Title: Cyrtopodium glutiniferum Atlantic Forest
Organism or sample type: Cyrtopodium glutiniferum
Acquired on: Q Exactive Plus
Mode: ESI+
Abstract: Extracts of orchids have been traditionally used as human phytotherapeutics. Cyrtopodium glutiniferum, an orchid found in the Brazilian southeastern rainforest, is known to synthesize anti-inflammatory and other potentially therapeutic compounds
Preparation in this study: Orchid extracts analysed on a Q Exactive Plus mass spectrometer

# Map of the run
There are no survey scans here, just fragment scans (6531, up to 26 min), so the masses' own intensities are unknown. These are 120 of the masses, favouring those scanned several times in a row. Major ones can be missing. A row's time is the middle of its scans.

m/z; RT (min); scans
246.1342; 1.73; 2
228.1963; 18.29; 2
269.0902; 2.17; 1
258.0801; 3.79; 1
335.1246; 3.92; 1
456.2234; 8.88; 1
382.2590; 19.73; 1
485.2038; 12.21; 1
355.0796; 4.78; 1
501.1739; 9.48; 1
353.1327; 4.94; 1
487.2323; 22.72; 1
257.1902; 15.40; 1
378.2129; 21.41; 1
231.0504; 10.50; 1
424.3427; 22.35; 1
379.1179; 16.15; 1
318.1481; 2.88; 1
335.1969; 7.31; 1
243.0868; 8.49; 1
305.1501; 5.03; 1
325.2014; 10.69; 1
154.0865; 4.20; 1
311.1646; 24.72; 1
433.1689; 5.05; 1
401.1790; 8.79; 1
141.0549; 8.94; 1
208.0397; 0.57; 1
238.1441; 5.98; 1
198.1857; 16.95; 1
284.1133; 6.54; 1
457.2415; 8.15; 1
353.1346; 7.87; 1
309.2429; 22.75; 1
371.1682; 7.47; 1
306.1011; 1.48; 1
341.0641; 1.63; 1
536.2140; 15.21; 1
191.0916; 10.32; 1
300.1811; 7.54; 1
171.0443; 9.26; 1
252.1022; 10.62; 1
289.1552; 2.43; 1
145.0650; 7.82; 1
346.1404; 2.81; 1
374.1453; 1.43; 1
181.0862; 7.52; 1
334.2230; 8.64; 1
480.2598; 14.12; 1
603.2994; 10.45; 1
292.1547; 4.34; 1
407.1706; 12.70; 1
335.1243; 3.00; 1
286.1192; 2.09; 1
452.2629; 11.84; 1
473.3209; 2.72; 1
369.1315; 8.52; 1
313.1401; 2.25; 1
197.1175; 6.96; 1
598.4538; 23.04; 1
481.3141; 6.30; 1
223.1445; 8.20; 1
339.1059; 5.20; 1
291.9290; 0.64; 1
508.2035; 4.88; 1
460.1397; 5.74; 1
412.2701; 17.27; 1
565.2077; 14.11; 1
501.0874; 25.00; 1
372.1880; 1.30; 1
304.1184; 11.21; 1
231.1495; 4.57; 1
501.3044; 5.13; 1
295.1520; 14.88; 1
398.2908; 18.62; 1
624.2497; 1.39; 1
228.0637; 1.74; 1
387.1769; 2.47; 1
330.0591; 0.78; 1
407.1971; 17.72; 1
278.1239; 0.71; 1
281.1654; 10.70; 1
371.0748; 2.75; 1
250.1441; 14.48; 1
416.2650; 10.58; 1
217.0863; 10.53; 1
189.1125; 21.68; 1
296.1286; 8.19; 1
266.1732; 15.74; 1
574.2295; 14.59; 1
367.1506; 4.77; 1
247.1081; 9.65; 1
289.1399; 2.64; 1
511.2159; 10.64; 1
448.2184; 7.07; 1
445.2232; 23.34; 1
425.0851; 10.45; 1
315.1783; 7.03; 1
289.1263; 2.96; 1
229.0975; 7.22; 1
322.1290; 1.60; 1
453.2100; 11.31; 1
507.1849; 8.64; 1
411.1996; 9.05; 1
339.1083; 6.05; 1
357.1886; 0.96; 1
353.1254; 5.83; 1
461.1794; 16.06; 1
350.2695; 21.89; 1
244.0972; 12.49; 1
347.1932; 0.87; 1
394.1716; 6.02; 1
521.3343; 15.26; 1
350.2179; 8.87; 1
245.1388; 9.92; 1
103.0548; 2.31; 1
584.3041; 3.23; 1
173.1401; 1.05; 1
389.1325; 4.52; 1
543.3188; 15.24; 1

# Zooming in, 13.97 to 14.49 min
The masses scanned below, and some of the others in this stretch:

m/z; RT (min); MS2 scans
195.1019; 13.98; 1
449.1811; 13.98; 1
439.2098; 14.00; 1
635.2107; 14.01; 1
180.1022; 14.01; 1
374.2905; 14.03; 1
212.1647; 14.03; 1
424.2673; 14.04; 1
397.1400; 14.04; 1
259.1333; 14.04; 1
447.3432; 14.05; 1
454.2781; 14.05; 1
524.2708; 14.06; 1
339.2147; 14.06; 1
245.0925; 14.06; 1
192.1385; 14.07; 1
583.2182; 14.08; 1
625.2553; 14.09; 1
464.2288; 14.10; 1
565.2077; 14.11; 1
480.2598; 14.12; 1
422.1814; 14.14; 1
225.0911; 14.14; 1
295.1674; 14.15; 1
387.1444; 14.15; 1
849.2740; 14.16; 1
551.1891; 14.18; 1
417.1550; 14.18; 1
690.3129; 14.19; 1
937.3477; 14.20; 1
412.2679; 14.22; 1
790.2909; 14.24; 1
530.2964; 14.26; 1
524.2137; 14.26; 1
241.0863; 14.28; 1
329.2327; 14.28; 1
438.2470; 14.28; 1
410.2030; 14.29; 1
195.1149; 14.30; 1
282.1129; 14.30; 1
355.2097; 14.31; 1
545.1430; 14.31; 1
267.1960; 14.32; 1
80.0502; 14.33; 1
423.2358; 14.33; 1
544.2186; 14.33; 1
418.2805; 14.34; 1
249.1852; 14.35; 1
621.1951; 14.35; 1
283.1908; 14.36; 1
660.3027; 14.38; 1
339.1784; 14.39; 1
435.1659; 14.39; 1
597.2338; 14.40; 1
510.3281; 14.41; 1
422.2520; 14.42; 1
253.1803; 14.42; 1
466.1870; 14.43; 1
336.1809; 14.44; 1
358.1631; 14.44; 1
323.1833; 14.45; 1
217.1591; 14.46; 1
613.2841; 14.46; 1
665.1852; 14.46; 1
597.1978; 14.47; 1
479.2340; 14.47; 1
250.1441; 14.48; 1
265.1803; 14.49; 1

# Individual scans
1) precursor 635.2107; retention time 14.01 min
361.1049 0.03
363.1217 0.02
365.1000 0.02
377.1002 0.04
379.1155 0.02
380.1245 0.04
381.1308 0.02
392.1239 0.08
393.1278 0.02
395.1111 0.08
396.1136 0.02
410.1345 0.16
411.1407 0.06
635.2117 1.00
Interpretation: Likely formula C32H36O12 ([M+Na]+, ion C32H36NaO12+).
Structure candidates for C32H36O12 [M+Na]+, most likely first: COc1cc(C(=O)C(CO)Oc2c(OC)cc(C3Oc4c(OC)cc(C=CCO)cc4C3CO)cc2OC)cc(OC)c1O (in silico) 0.17; other 0.83
Peaks: 635.2117 precursor; 410.1345 C21H23NaO7+•; 395.1111 C20H20NaO7+; 392.1239 C21H21NaO6+•; 380.1245 C20H21NaO6+•; 363.1217 C20H20NaO5+

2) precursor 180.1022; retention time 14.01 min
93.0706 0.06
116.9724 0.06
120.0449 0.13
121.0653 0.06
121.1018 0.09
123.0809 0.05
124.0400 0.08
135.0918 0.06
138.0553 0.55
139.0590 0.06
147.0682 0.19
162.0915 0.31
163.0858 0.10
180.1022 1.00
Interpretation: Likely formula C10H13NO2 ([M+H]+, ion C10H14NO2+).
Peaks: 180.1022 precursor; 162.0915 C10H12NO+; 147.0682 C9H9NO+•; 138.0553 C7H8NO2+; 124.0400 C6H6NO2+; 123.0809 C8H11O+; 121.1018 C9H13+; 121.0653 C8H9O+; 120.0449 C7H6NO+; 93.0706 C7H9+

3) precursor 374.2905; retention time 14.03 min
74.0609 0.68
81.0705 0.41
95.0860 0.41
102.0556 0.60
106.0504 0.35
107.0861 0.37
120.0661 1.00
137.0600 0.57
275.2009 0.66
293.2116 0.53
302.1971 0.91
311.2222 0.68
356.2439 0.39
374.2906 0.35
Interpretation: Likely formula C20H39NO5 ([M+H]+, ion C20H40NO5+).
Peaks: 374.2906 precursor; 302.1971 C15H28NO5+; 137.0600 C8H9O2+; 120.0661 C4H10NO3+; 107.0861 C8H11+; 106.0504 C3H8NO3+; 102.0556 C4H8NO2+; 95.0860 C7H11+; 81.0705 C6H9+; 74.0609 C3H8NO+

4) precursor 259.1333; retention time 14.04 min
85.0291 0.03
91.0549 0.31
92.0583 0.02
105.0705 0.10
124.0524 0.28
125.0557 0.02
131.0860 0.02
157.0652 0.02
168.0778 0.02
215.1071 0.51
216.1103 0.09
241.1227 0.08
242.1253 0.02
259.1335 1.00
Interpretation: Likely formula C16H18O3 ([M+H]+, ion C16H19O3+).
Structure candidates for C16H18O3 [M+H]+, most likely first: CC(O)Cc1cc(=O)cc(CCc2ccccc2)o1 (in silico) 0.15; other 0.85
Peaks: 259.1335 precursor; 241.1227 C16H17O2+; 215.1071 C14H15O2+; 124.0524 C7H8O2+•; 105.0705 C8H9+; 91.0549 C7H7+; 85.0291 C4H5O2+

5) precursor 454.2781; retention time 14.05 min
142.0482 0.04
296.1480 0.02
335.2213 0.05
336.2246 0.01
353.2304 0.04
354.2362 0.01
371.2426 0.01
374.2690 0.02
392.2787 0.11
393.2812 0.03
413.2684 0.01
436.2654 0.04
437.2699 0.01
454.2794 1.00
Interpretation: Likely formula C22H41NO7 ([M+Na]+, ion C22H41NNaO7+).
Peaks: 454.2794 precursor; 392.2787 C21H39NNaO4+; 374.2690 C21H37NNaO3+; 371.2426 C18H36NaO6+; 335.2213 C18H32NaO4+; 296.1480 C13H23NNaO5+; 142.0482 C4H9NNaO3+

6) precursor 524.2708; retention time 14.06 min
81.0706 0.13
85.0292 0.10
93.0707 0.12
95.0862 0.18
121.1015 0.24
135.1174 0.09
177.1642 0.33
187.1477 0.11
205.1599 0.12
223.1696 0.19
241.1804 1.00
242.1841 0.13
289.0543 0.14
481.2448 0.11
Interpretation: Likely formula C23H38O12 ([M+NH4]+, ion C23H42NO12+).
Peaks: 241.1804 C14H25O3+; 223.1696 C14H23O2+; 205.1599 C14H21O+; 177.1642 C13H21+; 135.1174 C10H15+; 121.1015 C9H13+; 95.0862 C7H11+; 93.0707 C7H9+; 85.0292 C4H5O2+; 81.0706 C6H9+

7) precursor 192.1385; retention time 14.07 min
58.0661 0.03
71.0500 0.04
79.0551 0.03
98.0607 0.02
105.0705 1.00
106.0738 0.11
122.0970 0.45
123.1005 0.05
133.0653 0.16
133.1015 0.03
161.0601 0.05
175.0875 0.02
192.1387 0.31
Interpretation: Likely formula C12H17NO ([M+H]+, ion C12H18NO+).
Structure candidates for C12H17NO [M+H]+, most likely first: N-Phenethylisobutyramide, CC(C)C(=O)NCCc1ccccc1 0.24; C4 0 N-Acyl 2-phenylethylamine, CCCC(=O)NCCc1ccccc1 0.13; other 0.63
Peaks: 192.1387 precursor; 133.0653 C9H9O+; 122.0970 C8H12N+; 105.0705 C8H9+

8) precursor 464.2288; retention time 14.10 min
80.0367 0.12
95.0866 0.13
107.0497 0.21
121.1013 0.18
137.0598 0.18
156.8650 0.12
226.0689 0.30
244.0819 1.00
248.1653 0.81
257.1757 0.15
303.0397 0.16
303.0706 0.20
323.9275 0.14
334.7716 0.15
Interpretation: Tentative composition C24H34NO8+.
Peaks: 257.1757 C14H25O4+; 248.1653 C15H22NO2+; 244.0819 C10H14NO6+; 137.0598 C8H9O2+; 121.1013 C9H13+; 107.0497 C7H7O+; 95.0866 C7H11+

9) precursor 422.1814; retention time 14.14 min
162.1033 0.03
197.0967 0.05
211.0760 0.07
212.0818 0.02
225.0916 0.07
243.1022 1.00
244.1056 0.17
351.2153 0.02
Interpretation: Likely formula C21H24O8 ([M+NH4]+, ion C21H28NO8+).
Peaks: 243.1022 C15H15O3+; 225.0916 C15H13O2+; 211.0760 C14H11O2+; 197.0967 C14H13O+

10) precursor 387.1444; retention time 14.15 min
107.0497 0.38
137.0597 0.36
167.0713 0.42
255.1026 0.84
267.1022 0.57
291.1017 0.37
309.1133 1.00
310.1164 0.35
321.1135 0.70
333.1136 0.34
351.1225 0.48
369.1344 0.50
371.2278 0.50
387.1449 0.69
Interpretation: Ion formula C21H23O7+; adduct and structure open.
Peaks: 387.1449 precursor; 369.1344 C21H21O6+; 333.1136 C21H17O4+; 321.1135 C20H17O4+; 309.1133 C19H17O4+; 267.1022 C17H15O3+; 255.1026 C16H15O3+; 167.0713 C9H11O3+; 137.0597 C8H9O2+; 107.0497 C7H7O+

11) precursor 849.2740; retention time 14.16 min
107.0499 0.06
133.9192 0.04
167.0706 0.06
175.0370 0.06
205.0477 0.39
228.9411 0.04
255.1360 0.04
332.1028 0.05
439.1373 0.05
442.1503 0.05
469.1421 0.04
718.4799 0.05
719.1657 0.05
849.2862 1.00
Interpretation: Likely formula C42H50O16 ([M+K]+, ion C42H50KO16+). This ion alone may not settle the call.
Peaks: 849.2862 precursor; 442.1503 C20H26O11+•; 332.1028 C16H21KO5+•; 205.0477 C6H14KO5+; 175.0370 C5H12KO4+; 167.0706 C9H11O3+; 107.0499 C7H7O+

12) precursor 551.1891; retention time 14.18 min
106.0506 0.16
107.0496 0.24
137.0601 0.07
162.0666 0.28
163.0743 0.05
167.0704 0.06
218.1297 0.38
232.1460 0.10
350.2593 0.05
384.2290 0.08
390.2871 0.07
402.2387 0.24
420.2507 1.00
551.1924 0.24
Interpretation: Fragments with one fitting formula: 162.0666 C8H8N3O+, 107.0496 C7H7O+, 106.0506 C3H8NO3+.

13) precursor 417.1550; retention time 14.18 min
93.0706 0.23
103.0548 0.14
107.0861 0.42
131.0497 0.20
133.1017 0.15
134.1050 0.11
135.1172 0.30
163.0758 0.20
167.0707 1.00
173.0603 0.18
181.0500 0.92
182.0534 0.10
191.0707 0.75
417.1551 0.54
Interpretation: Ion formula C22H25O8+; adduct and structure open.
Peaks: 417.1551 precursor; 191.0707 C11H11O3+; 181.0500 C9H9O4+; 173.0603 C11H9O2+; 167.0707 C9H11O3+; 163.0758 C10H11O2+; 135.1172 C10H15+; 133.1017 C10H13+; 131.0497 C9H7O+; 107.0861 C8H11+; 103.0548 C8H7+; 93.0706 C7H9+

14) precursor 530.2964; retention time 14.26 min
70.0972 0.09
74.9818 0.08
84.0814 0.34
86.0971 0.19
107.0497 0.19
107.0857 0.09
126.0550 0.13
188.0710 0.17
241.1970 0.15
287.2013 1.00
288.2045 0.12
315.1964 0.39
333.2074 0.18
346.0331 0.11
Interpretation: Ion formula C26H44NO10+; adduct and structure open. This scan alone may not settle the call.
Peaks: 333.2074 C20H29O4+; 287.2013 C19H27O2+; 241.1970 C18H25+; 188.0710 C11H10NO2+; 107.0857 C8H11+; 107.0497 C7H7O+

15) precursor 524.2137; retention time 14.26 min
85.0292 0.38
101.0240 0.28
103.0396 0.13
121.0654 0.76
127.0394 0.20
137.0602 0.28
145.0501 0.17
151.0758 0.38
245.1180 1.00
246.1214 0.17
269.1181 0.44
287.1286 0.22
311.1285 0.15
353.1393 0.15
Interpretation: Likely formula C25H30O11 ([M+NH4]+, ion C25H34NO11+).
Structure candidates for C25H30O11 [M+NH4]+, most likely first: COC(=O)CC(=O)OCC1OC(Oc2cc(CCc3cccc(O)c3)cc(OC)c2)C(O)C(O)C1O (in silico) 0.14; other 0.86
Peaks: 311.1285 C19H19O4+; 287.1286 C17H19O4+; 269.1181 C17H17O3+; 245.1180 C15H17O3+; 151.0758 C9H11O2+; 145.0501 C6H9O4+; 137.0602 C8H9O2+; 127.0394 C6H7O3+; 121.0654 C8H9O+; 103.0396 C4H7O3+; 101.0240 C4H5O3+; 85.0292 C4H5O2+

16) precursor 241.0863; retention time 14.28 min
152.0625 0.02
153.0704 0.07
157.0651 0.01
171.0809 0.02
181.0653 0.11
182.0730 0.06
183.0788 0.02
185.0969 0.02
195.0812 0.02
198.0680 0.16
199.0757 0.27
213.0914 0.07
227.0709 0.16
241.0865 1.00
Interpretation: Ion formula C15H13O3+; adduct and structure open.
Peaks: 241.0865 precursor; 227.0709 C14H11O3+; 213.0914 C14H13O2+; 199.0757 C13H11O2+; 198.0680 C13H10O2+•; 195.0812 C14H11O+; 185.0969 C13H13O+; 182.0730 C13H10O+•; 181.0653 C13H9O+; 171.0809 C12H11O+; 157.0651 C11H9O+; 153.0704 C12H9+

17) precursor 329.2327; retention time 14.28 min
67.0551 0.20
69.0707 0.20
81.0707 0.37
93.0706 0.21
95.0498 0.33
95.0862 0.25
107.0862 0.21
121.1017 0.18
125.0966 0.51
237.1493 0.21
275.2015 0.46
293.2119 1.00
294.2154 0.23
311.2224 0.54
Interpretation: Ion formula C18H33O5+; adduct and structure open.
Peaks: 311.2224 C18H31O4+; 293.2119 C18H29O3+; 275.2015 C18H27O2+; 125.0966 C8H13O+; 121.1017 C9H13+; 107.0862 C8H11+; 95.0862 C7H11+; 95.0498 C6H7O+; 93.0706 C7H9+; 81.0707 C6H9+; 69.0707 C5H9+; 67.0551 C5H7+

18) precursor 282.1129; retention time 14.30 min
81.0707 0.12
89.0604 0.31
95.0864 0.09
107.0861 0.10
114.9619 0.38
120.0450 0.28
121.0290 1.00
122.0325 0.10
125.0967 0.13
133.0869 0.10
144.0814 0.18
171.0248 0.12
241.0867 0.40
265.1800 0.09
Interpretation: Ion formula C17H16NO3+; adduct and structure open.
Peaks: 241.0867 C15H13O3+; 144.0814 C10H10N+; 121.0290 C7H5O2+; 120.0450 C7H6NO+; 107.0861 C8H11+; 95.0864 C7H11+; 81.0707 C6H9+

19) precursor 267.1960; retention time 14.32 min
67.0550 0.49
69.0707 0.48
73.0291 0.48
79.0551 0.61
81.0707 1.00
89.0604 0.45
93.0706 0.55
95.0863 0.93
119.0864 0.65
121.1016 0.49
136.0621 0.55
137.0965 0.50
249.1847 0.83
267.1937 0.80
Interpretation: Fragments with one fitting formula: 137.0965 C9H13O+, 121.1016 C9H13+, 119.0864 C9H11+, 95.0863 C7H11+, 93.0706 C7H9+, 89.0604 C4H9O2+, 81.0707 C6H9+, 73.0291 C3H5O2+, 69.0707 C5H9+, 67.0550 C5H7+. Commonly read as 89.0604 (polyethylene glycol unit), though other structures fit.

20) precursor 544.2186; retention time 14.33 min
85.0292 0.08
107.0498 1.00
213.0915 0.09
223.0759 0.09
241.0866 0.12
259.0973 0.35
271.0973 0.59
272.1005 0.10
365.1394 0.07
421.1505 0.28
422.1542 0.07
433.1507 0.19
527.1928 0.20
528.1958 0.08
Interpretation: Likely formula C28H30O10 ([M+NH4]+, ion C28H34NO10+).
Peaks: 527.1928 C28H31O10+; 433.1507 C22H25O9+; 421.1505 C21H25O9+; 365.1394 C22H21O5+; 271.0973 C16H15O4+; 259.0973 C15H15O4+; 241.0866 C15H13O3+; 223.0759 C15H11O2+; 213.0915 C14H13O2+; 107.0498 C7H7O+; 85.0292 C4H5O2+

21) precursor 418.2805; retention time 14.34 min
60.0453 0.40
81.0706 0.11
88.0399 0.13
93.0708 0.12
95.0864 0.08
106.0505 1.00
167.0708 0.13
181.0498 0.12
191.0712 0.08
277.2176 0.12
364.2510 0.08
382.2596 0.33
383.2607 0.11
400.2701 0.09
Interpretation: Likely formula C21H39NO7 ([M+H]+, ion C21H40NO7+). Class: Carboxylic acids and derivatives.
Peaks: 382.2596 C21H36NO5+; 364.2510 C21H34NO4+; 277.2176 C18H29O2+; 191.0712 C11H11O3+; 181.0498 C9H9O4+; 167.0708 C9H11O3+; 106.0505 C3H8NO3+; 95.0864 C7H11+; 93.0708 C7H9+; 88.0399 C3H6NO2+; 81.0706 C6H9+; 60.0453 C2H6NO+

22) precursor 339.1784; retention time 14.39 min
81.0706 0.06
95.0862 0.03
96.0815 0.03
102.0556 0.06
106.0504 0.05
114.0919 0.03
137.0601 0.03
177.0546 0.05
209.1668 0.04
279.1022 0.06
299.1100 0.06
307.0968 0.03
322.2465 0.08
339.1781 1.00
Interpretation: Tentative composition C16H28NaO6+. This spectrum alone may not be enough to confirm it.

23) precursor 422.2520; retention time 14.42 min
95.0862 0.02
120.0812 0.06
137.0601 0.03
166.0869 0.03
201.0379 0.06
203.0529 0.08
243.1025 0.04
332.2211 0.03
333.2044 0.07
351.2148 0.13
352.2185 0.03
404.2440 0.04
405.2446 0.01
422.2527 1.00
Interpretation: Likely formula C21H37NO6 ([M+Na]+, ion C21H37NNaO6+).
Peaks: 422.2527 precursor; 404.2440 C21H35NNaO5+; 333.2044 C18H30NaO4+; 332.2211 C18H31NNaO3+; 203.0529 C6H12NaO6+; 201.0379 C6H10NaO6+; 166.0869 C9H12NO2+; 137.0601 C8H9O2+; 120.0812 C8H10N+; 95.0862 C7H11+

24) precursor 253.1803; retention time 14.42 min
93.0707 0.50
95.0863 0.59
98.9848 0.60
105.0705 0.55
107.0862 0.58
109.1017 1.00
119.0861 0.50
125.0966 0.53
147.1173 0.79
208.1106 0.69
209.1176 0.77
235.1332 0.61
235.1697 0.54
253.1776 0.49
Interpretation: Losses from the precursor: H2O to 235.1697. Fragments with one fitting formula: 147.1173 C11H15+, 125.0966 C8H13O+, 119.0861 C9H11+, 109.1017 C8H13+, 107.0862 C8H11+, 105.0705 C8H9+, 95.0863 C7H11+, 93.0707 C7H9+.

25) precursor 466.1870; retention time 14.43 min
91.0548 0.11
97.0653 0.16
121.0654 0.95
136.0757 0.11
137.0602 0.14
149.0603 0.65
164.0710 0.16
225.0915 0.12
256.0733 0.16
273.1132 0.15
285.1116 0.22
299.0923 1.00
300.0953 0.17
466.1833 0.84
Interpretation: Fragments with one fitting formula: 121.0654 C8H9O+, 97.0653 C6H9O+, 91.0548 C7H7+.

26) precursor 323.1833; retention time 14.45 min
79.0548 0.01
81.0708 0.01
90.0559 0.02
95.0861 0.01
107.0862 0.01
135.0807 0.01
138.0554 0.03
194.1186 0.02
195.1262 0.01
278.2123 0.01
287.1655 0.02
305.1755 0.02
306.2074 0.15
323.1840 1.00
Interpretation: Ion formula C16H28NaO5+; adduct and structure open. This scan alone may not settle the call.

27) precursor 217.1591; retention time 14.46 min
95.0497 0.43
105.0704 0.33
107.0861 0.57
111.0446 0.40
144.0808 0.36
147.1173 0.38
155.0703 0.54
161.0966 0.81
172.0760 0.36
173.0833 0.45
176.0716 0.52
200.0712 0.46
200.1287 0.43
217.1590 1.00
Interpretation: Losses from the precursor: C4H8 to 161.0966. Fragments with one fitting formula: 161.0966 C11H13O+, 147.1173 C11H15+, 107.0861 C8H11+, 105.0704 C8H9+, 95.0497 C6H7O+.

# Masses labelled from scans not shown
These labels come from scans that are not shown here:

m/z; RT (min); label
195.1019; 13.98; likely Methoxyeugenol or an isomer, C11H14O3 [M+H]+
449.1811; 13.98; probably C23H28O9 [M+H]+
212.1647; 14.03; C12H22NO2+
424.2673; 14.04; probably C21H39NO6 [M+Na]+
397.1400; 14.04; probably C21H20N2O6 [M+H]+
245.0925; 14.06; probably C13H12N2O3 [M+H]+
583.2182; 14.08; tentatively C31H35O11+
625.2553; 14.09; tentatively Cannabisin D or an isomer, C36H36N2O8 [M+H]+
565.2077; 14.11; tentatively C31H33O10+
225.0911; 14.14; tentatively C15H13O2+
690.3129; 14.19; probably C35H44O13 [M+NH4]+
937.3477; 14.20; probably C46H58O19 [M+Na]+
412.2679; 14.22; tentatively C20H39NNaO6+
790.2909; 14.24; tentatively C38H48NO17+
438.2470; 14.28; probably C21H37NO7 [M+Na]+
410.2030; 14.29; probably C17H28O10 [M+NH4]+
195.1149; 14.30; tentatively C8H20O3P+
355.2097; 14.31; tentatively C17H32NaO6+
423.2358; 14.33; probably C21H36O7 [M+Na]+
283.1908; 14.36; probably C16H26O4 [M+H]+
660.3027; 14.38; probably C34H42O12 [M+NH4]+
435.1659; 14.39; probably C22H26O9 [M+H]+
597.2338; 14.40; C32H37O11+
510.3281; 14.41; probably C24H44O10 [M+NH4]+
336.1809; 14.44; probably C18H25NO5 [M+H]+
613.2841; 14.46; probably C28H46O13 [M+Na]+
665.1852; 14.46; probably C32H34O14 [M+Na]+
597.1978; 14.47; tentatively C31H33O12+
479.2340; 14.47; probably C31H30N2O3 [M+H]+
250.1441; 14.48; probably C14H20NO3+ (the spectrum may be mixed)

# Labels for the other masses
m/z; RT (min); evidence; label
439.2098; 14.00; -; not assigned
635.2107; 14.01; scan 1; probably C32H36O12 [M+Na]+
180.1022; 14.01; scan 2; probably C10H13NO2 [M+H]+
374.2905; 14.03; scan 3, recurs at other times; probably C20H39NO5 [M+H]+ (perhaps background, or a peak's tail)
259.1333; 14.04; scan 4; probably C16H18O3 [M+H]+
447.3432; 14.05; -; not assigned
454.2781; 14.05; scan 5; probably C22H41NO7 [M+Na]+
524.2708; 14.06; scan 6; probably C23H38O12 [M+NH4]+
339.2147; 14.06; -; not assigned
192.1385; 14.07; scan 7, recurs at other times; probably C12H17NO [M+H]+ (perhaps background, or a peak's tail)
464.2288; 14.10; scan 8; tentatively C24H34NO8+
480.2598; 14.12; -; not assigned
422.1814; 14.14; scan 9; probably C21H24O8 [M+NH4]+
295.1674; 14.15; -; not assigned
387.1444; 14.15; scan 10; C21H23O7+
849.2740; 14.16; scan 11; probably C42H50O16 [M+K]+
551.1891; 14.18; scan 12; not assigned
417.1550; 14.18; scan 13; C22H25O8+
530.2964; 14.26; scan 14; probably C26H44NO10+
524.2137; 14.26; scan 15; probably C25H30O11 [M+NH4]+
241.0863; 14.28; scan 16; C15H13O3+
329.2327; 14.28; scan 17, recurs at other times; C18H33O5+ (perhaps background, or a peak's tail)
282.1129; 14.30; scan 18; C17H16NO3+
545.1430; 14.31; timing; probably [M+K]+ of the molecule that gives 524.2137 (C25H30O11)
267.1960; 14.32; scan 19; not assigned
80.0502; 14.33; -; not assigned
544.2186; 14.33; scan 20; probably C28H30O10 [M+NH4]+
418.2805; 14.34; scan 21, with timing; probably [M+NH4]+ of the molecule that gives 423.2358 (C21H36O7)
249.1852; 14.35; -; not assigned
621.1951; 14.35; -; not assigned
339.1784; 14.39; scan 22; tentatively C16H28NaO6+
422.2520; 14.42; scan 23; probably C21H37NO6 [M+Na]+
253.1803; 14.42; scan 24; not assigned
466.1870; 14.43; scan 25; not assigned
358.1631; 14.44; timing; probably [M+Na]+ of the molecule that gives 336.1809 (C18H25NO5)
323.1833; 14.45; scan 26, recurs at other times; probably C16H28NaO5+ (perhaps background, or a peak's tail)
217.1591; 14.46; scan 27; not assigned
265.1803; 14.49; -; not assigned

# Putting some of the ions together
- At 14.26 min, 2 masses probably come from one molecule, C25H30O11: 524.2137 [M+NH4]+ and 545.1430 [M+K]+.
- At 14.33 min, 2 masses probably come from one molecule, C21H36O7: 423.2358 [M+Na]+ and 418.2805 [M+NH4]+.
- At 14.44 min, 2 masses probably come from one molecule, C18H25NO5: 336.1809 [M+H]+ and 358.1631 [M+Na]+.